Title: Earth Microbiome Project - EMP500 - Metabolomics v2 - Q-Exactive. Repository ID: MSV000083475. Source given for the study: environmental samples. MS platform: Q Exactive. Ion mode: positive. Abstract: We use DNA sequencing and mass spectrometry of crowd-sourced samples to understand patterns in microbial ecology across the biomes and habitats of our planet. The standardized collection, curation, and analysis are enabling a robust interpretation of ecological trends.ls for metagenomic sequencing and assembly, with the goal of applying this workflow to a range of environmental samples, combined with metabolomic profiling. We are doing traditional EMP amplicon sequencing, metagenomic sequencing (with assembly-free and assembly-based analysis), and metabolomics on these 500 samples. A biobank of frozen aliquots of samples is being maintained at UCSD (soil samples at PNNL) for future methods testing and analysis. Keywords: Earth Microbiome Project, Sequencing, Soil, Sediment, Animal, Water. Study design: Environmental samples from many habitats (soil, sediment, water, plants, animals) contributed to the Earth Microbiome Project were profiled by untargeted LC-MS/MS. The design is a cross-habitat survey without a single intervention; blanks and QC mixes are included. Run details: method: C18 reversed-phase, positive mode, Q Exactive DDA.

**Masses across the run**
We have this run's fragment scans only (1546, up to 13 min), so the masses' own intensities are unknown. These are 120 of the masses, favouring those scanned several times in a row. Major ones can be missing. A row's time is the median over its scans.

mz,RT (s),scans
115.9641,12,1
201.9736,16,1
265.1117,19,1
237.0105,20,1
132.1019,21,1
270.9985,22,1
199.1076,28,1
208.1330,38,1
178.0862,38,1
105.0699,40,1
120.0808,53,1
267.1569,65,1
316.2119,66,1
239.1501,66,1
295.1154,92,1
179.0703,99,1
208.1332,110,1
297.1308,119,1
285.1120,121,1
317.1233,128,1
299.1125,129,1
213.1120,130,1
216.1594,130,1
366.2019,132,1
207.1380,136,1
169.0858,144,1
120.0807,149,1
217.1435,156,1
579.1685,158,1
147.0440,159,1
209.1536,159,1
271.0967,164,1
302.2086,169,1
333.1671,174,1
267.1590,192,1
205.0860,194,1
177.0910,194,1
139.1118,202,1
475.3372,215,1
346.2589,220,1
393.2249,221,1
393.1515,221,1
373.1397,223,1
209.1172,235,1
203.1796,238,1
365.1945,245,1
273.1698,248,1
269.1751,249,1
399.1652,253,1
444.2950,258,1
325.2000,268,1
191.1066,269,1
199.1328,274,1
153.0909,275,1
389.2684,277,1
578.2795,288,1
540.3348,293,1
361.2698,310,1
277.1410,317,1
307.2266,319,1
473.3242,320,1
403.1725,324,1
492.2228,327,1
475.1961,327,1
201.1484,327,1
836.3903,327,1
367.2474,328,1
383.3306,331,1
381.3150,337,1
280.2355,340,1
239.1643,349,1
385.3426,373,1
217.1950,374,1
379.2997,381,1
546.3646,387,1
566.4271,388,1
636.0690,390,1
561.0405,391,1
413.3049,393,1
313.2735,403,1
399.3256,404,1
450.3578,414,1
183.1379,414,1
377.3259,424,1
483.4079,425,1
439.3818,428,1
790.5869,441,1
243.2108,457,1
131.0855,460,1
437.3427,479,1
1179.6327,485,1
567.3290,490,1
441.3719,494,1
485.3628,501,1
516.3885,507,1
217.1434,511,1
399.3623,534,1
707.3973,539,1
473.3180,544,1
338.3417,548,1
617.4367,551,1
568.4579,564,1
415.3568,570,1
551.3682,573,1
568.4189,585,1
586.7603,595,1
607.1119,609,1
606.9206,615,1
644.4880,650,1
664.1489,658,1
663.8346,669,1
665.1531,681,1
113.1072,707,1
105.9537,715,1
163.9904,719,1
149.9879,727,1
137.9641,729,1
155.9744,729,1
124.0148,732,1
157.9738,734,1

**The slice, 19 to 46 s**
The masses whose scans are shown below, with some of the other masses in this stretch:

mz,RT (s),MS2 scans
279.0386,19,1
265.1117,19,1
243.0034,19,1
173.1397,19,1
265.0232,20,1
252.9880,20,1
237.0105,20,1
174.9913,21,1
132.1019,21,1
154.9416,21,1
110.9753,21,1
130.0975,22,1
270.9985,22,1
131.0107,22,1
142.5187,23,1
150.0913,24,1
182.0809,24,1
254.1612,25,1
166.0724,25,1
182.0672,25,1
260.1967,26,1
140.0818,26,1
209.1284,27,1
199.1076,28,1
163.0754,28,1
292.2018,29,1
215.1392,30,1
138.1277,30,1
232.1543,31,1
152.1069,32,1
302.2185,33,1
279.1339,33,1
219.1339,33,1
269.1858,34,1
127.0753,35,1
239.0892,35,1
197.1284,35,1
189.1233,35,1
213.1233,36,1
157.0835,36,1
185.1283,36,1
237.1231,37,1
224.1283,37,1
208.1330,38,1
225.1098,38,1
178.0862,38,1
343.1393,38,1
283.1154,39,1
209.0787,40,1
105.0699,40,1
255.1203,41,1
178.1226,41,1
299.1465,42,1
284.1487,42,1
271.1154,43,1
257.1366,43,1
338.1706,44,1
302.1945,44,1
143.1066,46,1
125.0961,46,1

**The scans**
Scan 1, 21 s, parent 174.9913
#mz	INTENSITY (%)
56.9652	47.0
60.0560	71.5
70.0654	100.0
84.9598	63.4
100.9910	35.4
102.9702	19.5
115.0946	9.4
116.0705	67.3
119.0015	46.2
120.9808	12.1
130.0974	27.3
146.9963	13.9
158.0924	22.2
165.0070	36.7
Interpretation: Likely calcium adduct ion: CaC4H7O5+.

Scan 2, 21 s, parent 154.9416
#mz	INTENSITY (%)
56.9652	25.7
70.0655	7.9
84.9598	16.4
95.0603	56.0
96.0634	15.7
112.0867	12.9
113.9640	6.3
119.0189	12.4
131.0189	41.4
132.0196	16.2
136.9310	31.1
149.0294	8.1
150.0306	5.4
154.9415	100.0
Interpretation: Reads as inorganic or metal-containing ion. A better scan would help confirm this.

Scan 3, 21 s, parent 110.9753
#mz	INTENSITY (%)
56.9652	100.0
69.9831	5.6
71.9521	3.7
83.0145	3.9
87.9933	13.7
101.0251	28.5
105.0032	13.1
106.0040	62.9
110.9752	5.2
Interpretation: Likely calcium adduct ion: CaC3H3O2+.

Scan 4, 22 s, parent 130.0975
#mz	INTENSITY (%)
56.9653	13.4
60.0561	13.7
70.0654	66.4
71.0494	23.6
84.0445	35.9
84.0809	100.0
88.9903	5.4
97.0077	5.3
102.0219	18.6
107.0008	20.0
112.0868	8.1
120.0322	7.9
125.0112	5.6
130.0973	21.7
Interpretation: Composition C5H12N3O+; not identified further.

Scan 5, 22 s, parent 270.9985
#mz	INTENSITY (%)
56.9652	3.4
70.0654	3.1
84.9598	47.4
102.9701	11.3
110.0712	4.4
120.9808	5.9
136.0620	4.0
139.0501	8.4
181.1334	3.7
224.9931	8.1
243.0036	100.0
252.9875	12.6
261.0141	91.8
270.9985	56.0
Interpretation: Likely calcium adduct ion: CaC6H7N4O6+.

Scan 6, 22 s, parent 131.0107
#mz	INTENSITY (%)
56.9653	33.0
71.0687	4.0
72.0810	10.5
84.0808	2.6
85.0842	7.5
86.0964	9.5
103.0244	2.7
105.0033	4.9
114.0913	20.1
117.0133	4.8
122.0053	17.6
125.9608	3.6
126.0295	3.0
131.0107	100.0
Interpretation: Unassigned.

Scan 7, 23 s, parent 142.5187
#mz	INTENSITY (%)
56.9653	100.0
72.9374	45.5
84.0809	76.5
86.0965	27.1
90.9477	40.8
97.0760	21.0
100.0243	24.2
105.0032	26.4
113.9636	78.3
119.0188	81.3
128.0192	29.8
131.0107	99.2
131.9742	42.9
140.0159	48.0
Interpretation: No confident match or formula.

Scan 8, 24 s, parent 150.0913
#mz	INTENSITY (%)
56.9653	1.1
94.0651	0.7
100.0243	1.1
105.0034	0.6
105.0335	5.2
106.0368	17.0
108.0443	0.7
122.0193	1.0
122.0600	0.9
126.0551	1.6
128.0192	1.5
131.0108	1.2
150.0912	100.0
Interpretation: Best ion formula, uncertain: C9H12NO+.

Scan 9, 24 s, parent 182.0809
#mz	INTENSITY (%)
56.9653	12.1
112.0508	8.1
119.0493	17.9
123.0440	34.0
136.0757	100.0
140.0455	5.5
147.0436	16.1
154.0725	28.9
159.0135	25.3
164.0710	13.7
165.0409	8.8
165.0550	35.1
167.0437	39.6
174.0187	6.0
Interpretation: Tentatively Tyrosine, NC(Cc1ccc(O)cc1)C(=O)O (C9H11NO3, [M+H]+).
Structure candidates for C9H11NO3 [M+H]+, most likely first:
  Tyrosine, NC(Cc1ccc(O)cc1)C(=O)O (0.56)
  o-Tyrosine, NC(Cc1ccccc1O)C(=O)O (0.10)
  3-Hydroxyphenylalanine, NC(Cc1cccc(O)c1)C(=O)O (0.03)
  not listed (0.31)
Annotated peaks:
  119.0493 C8H7O+
  123.0440 C7H7O2+
  136.0757 C8H10NO+
  147.0436 C9H7O2+
  164.0710 C9H10NO2+
  165.0550 C9H9O3+

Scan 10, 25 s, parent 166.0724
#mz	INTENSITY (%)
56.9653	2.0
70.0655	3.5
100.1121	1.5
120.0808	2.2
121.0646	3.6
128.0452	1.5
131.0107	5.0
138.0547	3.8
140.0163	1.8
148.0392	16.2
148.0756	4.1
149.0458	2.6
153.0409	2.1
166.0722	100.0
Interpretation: Composition C6H8N5O+; not identified further. A better scan would help confirm this.

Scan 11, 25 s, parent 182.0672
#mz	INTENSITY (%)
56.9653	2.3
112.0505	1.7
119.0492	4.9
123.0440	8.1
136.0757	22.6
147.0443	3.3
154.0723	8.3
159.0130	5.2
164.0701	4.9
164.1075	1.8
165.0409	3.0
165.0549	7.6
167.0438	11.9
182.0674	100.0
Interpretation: Likely formula C6H7N5O2 ([M+H]+, ion C6H8N5O2+).

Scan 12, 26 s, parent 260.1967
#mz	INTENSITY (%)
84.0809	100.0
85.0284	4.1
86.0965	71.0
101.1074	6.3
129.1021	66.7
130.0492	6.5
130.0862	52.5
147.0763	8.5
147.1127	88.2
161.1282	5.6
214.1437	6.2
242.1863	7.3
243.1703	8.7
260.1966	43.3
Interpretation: Tentatively H-Lys-Leu-OH, CC(C)CC(NC(=O)C(N)CCCCN)C(=O)O or a related isomer (C12H25N3O3, [M+H]+).
Annotated peaks:
  84.0809 C5H10N+
  85.0284 C4H5O2+
  86.0965 C5H12N+
  101.1074 C5H13N2+
  129.1021 C6H13N2O+
  130.0492 C5H8NO3+
  130.0862 C6H12NO2+
  147.0763 C5H11N2O3+
  147.1127 C6H15N2O2+
  161.1282 C7H17N2O2+
  214.1437 C11H20NO3+
  242.1863 C12H24N3O2+
  243.1703 C12H23N2O3+
  260.1966 C12H26N3O3+ precursor

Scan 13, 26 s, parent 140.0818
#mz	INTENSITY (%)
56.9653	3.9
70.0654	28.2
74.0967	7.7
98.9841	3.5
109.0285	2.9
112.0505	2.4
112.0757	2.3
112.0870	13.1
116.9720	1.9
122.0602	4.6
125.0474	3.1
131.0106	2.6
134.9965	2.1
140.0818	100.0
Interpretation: Likely formula C6H9N3O ([M+H]+, ion C6H10N3O+).
Annotated peaks:
  70.0654 C4H8N+
  112.0505 C4H6N3O+
  112.0870 C5H10N3+
  140.0818 C6H10N3O+ precursor

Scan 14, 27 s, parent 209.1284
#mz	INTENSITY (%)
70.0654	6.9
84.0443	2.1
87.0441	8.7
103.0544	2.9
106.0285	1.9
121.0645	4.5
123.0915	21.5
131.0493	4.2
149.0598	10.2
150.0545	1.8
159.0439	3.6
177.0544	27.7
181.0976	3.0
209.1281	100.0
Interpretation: Composition C11H17N2O2+; not identified further.
Annotated peaks:
  70.0654 C4H8N+
  84.0443 C4H6NO+
  87.0441 C4H7O2+
  103.0544 C8H7+
  106.0285 C6H4NO+
  121.0645 C8H9O+
  123.0915 C7H11N2+
  131.0493 C9H7O+
  149.0598 C9H9O2+
  150.0545 C8H8NO2+
  181.0976 C9H13N2O2+
  209.1281 C11H17N2O2+ precursor

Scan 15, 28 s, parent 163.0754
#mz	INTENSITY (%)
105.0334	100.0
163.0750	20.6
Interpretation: Likely formula C10H10O2 ([M+H]+, ion C10H11O2+).
Annotated peaks:
  105.0334 C7H5O+
  163.0750 C10H11O2+ precursor

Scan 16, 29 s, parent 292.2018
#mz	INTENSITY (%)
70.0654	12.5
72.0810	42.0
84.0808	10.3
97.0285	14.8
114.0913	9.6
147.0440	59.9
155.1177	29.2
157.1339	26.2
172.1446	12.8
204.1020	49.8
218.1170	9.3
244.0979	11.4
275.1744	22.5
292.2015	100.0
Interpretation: Best ion formula, uncertain: C16H26N3O2+.
Annotated peaks:
  70.0654 C4H8N+
  72.0810 C4H10N+
  84.0808 C5H10N+
  97.0285 C5H5O2+
  114.0913 C6H12NO+
  147.0440 C9H7O2+
  155.1177 C8H15N2O+
  157.1339 C8H17N2O+
  172.1446 C8H18N3O+
  204.1020 C12H14NO2+
  218.1170 C13H16NO2+
  275.1744 C16H23N2O2+
  292.2015 C16H26N3O2+ precursor

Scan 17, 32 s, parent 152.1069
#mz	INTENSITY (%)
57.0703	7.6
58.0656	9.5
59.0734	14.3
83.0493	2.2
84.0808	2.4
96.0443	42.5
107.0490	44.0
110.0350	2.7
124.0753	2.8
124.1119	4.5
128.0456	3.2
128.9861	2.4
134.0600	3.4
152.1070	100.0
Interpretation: Composition C9H14NO+; not identified further. A better scan would help confirm this.
Structure candidates for C9H13NO [M+H]+, most likely first:
  Gepefrine, CC(N)Cc1cccc(O)c1 (0.09)
  2-methylidene-3-(2-methylprop-2-enylidene)morpholine, C=C(C)C=C1NCCOC1=C (0.05)
  not listed (0.86)
Annotated peaks:
  57.0703 C4H9+
  58.0656 C3H8N+
  83.0493 C5H7O+
  84.0808 C5H10N+
  96.0443 C5H6NO+
  107.0490 C7H7O+
  124.0753 C7H10NO+
  124.1119 C8H14N+
  152.1070 C9H14NO+ precursor

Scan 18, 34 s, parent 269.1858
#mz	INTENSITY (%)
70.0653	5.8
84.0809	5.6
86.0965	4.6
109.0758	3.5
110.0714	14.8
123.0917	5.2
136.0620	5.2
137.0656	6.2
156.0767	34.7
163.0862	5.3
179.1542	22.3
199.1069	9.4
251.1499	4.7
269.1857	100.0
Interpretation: Best ion formula, uncertain: C14H25N2O3+.

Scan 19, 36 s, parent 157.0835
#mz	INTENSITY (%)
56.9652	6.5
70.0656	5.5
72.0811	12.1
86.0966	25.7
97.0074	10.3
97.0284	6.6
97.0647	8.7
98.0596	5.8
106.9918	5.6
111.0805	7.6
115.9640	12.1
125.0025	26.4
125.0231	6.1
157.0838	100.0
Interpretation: Small ions: 98.0596 C5H8NO+, 97.0284 C5H5O2+.

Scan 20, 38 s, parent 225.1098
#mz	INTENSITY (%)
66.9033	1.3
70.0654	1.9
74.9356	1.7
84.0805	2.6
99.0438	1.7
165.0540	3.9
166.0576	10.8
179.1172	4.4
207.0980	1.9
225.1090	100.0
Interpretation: Small ions: 99.0438 C5H7O2+, 84.0805 C5H10N+, 70.0654 C4H8N+. Possible markers: 84.0805 (lysine or pipecolate immonium), 70.0654 (proline immonium).

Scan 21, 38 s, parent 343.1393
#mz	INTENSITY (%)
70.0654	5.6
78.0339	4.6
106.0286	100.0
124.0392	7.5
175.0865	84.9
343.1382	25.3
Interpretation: Likely formula C17H18N4O4 ([M+H]+, ion C17H19N4O4+).
Structure candidates for C17H18N4O4 [M+H]+, most likely first:
  2,5-bis(pyridine-3-carbonylamino)pentanoic acid, O=C(NCCCC(NC(=O)c1cccnc1)C(=O)O)c1cccnc1 (0.53)
  not listed (0.47)
Annotated peaks:
  70.0654 C4H8N+
  78.0339 C5H4N+
  106.0286 C6H4NO+
  124.0392 C6H6NO2+
  175.0865 C10H11N2O+
  343.1382 C17H19N4O4+ precursor

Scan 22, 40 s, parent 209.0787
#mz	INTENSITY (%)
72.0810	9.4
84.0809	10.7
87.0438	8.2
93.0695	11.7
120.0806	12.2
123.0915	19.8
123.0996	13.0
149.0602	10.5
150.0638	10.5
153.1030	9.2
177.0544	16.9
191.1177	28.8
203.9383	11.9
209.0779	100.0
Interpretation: Small ions: 93.0695 C7H9+, 87.0438 C4H7O2+, 72.0810 C4H10N+.

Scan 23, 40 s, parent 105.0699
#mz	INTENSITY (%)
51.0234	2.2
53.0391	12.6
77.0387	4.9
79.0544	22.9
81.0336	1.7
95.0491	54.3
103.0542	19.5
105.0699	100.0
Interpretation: Composition C8H9+; not identified further.

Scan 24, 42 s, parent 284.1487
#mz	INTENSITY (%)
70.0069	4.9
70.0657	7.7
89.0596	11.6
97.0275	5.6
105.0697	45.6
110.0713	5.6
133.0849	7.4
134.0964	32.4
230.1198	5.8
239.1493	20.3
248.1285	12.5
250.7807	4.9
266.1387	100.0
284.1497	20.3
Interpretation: Likely formula C14H21NO5 ([M+H]+, ion C14H22NO5+).
Annotated peaks:
  70.0657 C4H8N+
  89.0596 C4H9O2+
  97.0275 C5H5O2+
  105.0697 C8H9+
  133.0849 C6H13O3+
  134.0964 C9H12N+
  248.1285 C14H18NO3+
  266.1387 C14H20NO4+
  284.1497 C14H22NO5+ precursor

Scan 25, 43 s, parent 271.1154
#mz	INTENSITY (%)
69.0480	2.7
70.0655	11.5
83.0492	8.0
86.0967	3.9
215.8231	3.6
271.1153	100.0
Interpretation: Small ions: 86.0967 C5H12N+, 83.0492 C5H7O+, 70.0655 C4H8N+. Possible markers: 86.0967 (leucine or isoleucine immonium), 70.0655 (proline immonium).

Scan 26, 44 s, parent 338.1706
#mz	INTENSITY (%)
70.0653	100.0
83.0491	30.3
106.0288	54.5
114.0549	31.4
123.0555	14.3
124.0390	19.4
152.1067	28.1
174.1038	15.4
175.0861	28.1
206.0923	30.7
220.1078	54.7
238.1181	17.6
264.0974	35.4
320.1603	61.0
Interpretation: Likely formula C16H23N3O5 ([M+H]+, ion C16H24N3O5+).
Annotated peaks:
  70.0653 C4H8N+
  83.0491 C5H7O+
  106.0288 C6H4NO+
  114.0549 C5H8NO2+
  123.0555 C6H7N2O+
  124.0390 C6H6NO2+
  152.1067 C9H14NO+
  174.1038 C12H14O+•
  175.0861 C10H11N2O+
  206.0923 C10H12N3O2+
  220.1078 C11H14N3O2+
  238.1181 C11H16N3O3+
  264.0974 C12H14N3O4+
  320.1603 C16H22N3O4+

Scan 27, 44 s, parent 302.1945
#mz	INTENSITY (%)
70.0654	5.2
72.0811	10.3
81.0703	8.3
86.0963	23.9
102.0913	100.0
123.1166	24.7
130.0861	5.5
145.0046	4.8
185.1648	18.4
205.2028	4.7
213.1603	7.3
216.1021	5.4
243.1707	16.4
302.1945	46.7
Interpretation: Best ion formula, uncertain: C15H28NO5+.
Structure candidates for C15H27NO5 [M+H]+, most likely first:
  CC1(C)CC(OC(=O)CCC(=O)O)CC(C)(C)N1CCO (0.18)
  CCON1C(C)(C)CC(OC(=O)CCC(=O)O)CC1(C)C (0.05)
  not listed (0.77)
Annotated peaks:
  70.0654 C4H8N+
  72.0811 C4H10N+
  81.0703 C6H9+
  86.0963 C5H12N+
  102.0913 C5H12NO+
  123.1166 C9H15+
  130.0861 C6H12NO2+
  302.1945 C15H28NO5+ precursor

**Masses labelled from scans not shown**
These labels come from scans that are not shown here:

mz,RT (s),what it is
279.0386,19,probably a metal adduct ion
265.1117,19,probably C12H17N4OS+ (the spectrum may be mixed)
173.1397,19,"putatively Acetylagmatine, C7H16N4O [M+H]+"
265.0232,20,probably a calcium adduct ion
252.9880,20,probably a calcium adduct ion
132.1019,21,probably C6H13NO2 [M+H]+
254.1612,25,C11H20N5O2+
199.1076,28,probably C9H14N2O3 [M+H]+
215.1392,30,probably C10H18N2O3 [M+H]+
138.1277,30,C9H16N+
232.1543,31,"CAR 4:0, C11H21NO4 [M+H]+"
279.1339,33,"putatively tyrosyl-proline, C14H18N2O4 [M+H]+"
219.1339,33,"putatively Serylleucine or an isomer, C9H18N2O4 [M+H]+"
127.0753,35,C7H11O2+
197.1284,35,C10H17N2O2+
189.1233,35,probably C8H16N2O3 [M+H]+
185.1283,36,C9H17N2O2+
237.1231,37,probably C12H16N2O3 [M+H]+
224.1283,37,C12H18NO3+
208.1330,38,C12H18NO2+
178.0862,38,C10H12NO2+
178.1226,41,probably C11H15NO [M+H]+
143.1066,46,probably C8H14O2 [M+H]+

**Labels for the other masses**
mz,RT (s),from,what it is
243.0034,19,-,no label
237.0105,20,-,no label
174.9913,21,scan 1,probably a calcium adduct ion
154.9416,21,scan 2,probably an inorganic or metal-containing ion
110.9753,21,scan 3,probably a calcium adduct ion
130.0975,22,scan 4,probably C5H12N3O+
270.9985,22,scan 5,probably a calcium adduct ion
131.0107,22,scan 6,no label
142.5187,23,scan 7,no label
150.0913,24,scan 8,tentatively C9H12NO+
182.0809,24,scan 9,"tentatively Tyrosine, C9H11NO3 [M+H]+"
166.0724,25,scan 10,probably C6H8N5O+
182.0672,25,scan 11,probably C6H7N5O2 [M+H]+
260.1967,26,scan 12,"tentatively H-Lys-Leu-OH or an isomer, C12H25N3O3 [M+H]+"
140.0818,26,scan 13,probably C6H9N3O [M+H]+
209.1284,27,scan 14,C11H17N2O2+
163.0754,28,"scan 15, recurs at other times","probably C10H10O2 [M+H]+ (perhaps background, or a peak's tail)"
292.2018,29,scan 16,tentatively C16H26N3O2+
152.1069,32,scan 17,probably C9H14NO+
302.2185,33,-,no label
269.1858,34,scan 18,tentatively C14H25N2O3+
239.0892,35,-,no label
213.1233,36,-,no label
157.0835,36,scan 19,no label
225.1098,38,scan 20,no label
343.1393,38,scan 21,probably C17H18N4O4 [M+H]+
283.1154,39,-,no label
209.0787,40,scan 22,no label
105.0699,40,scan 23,probably C8H9+
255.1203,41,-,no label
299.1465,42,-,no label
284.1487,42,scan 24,probably C14H21NO5 [M+H]+
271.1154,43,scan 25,no label
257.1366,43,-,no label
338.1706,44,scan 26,probably C16H23N3O5 [M+H]+
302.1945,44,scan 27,tentatively C15H28NO5+
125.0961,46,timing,probably [M+H-H2O]+ of the molecule that gives 143.1066 (C8H14O2)

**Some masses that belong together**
- At 46 s, 2 masses probably come from one molecule, C8H14O2: 143.1066 [M+H]+ and 125.0961 [M+H-H2O]+.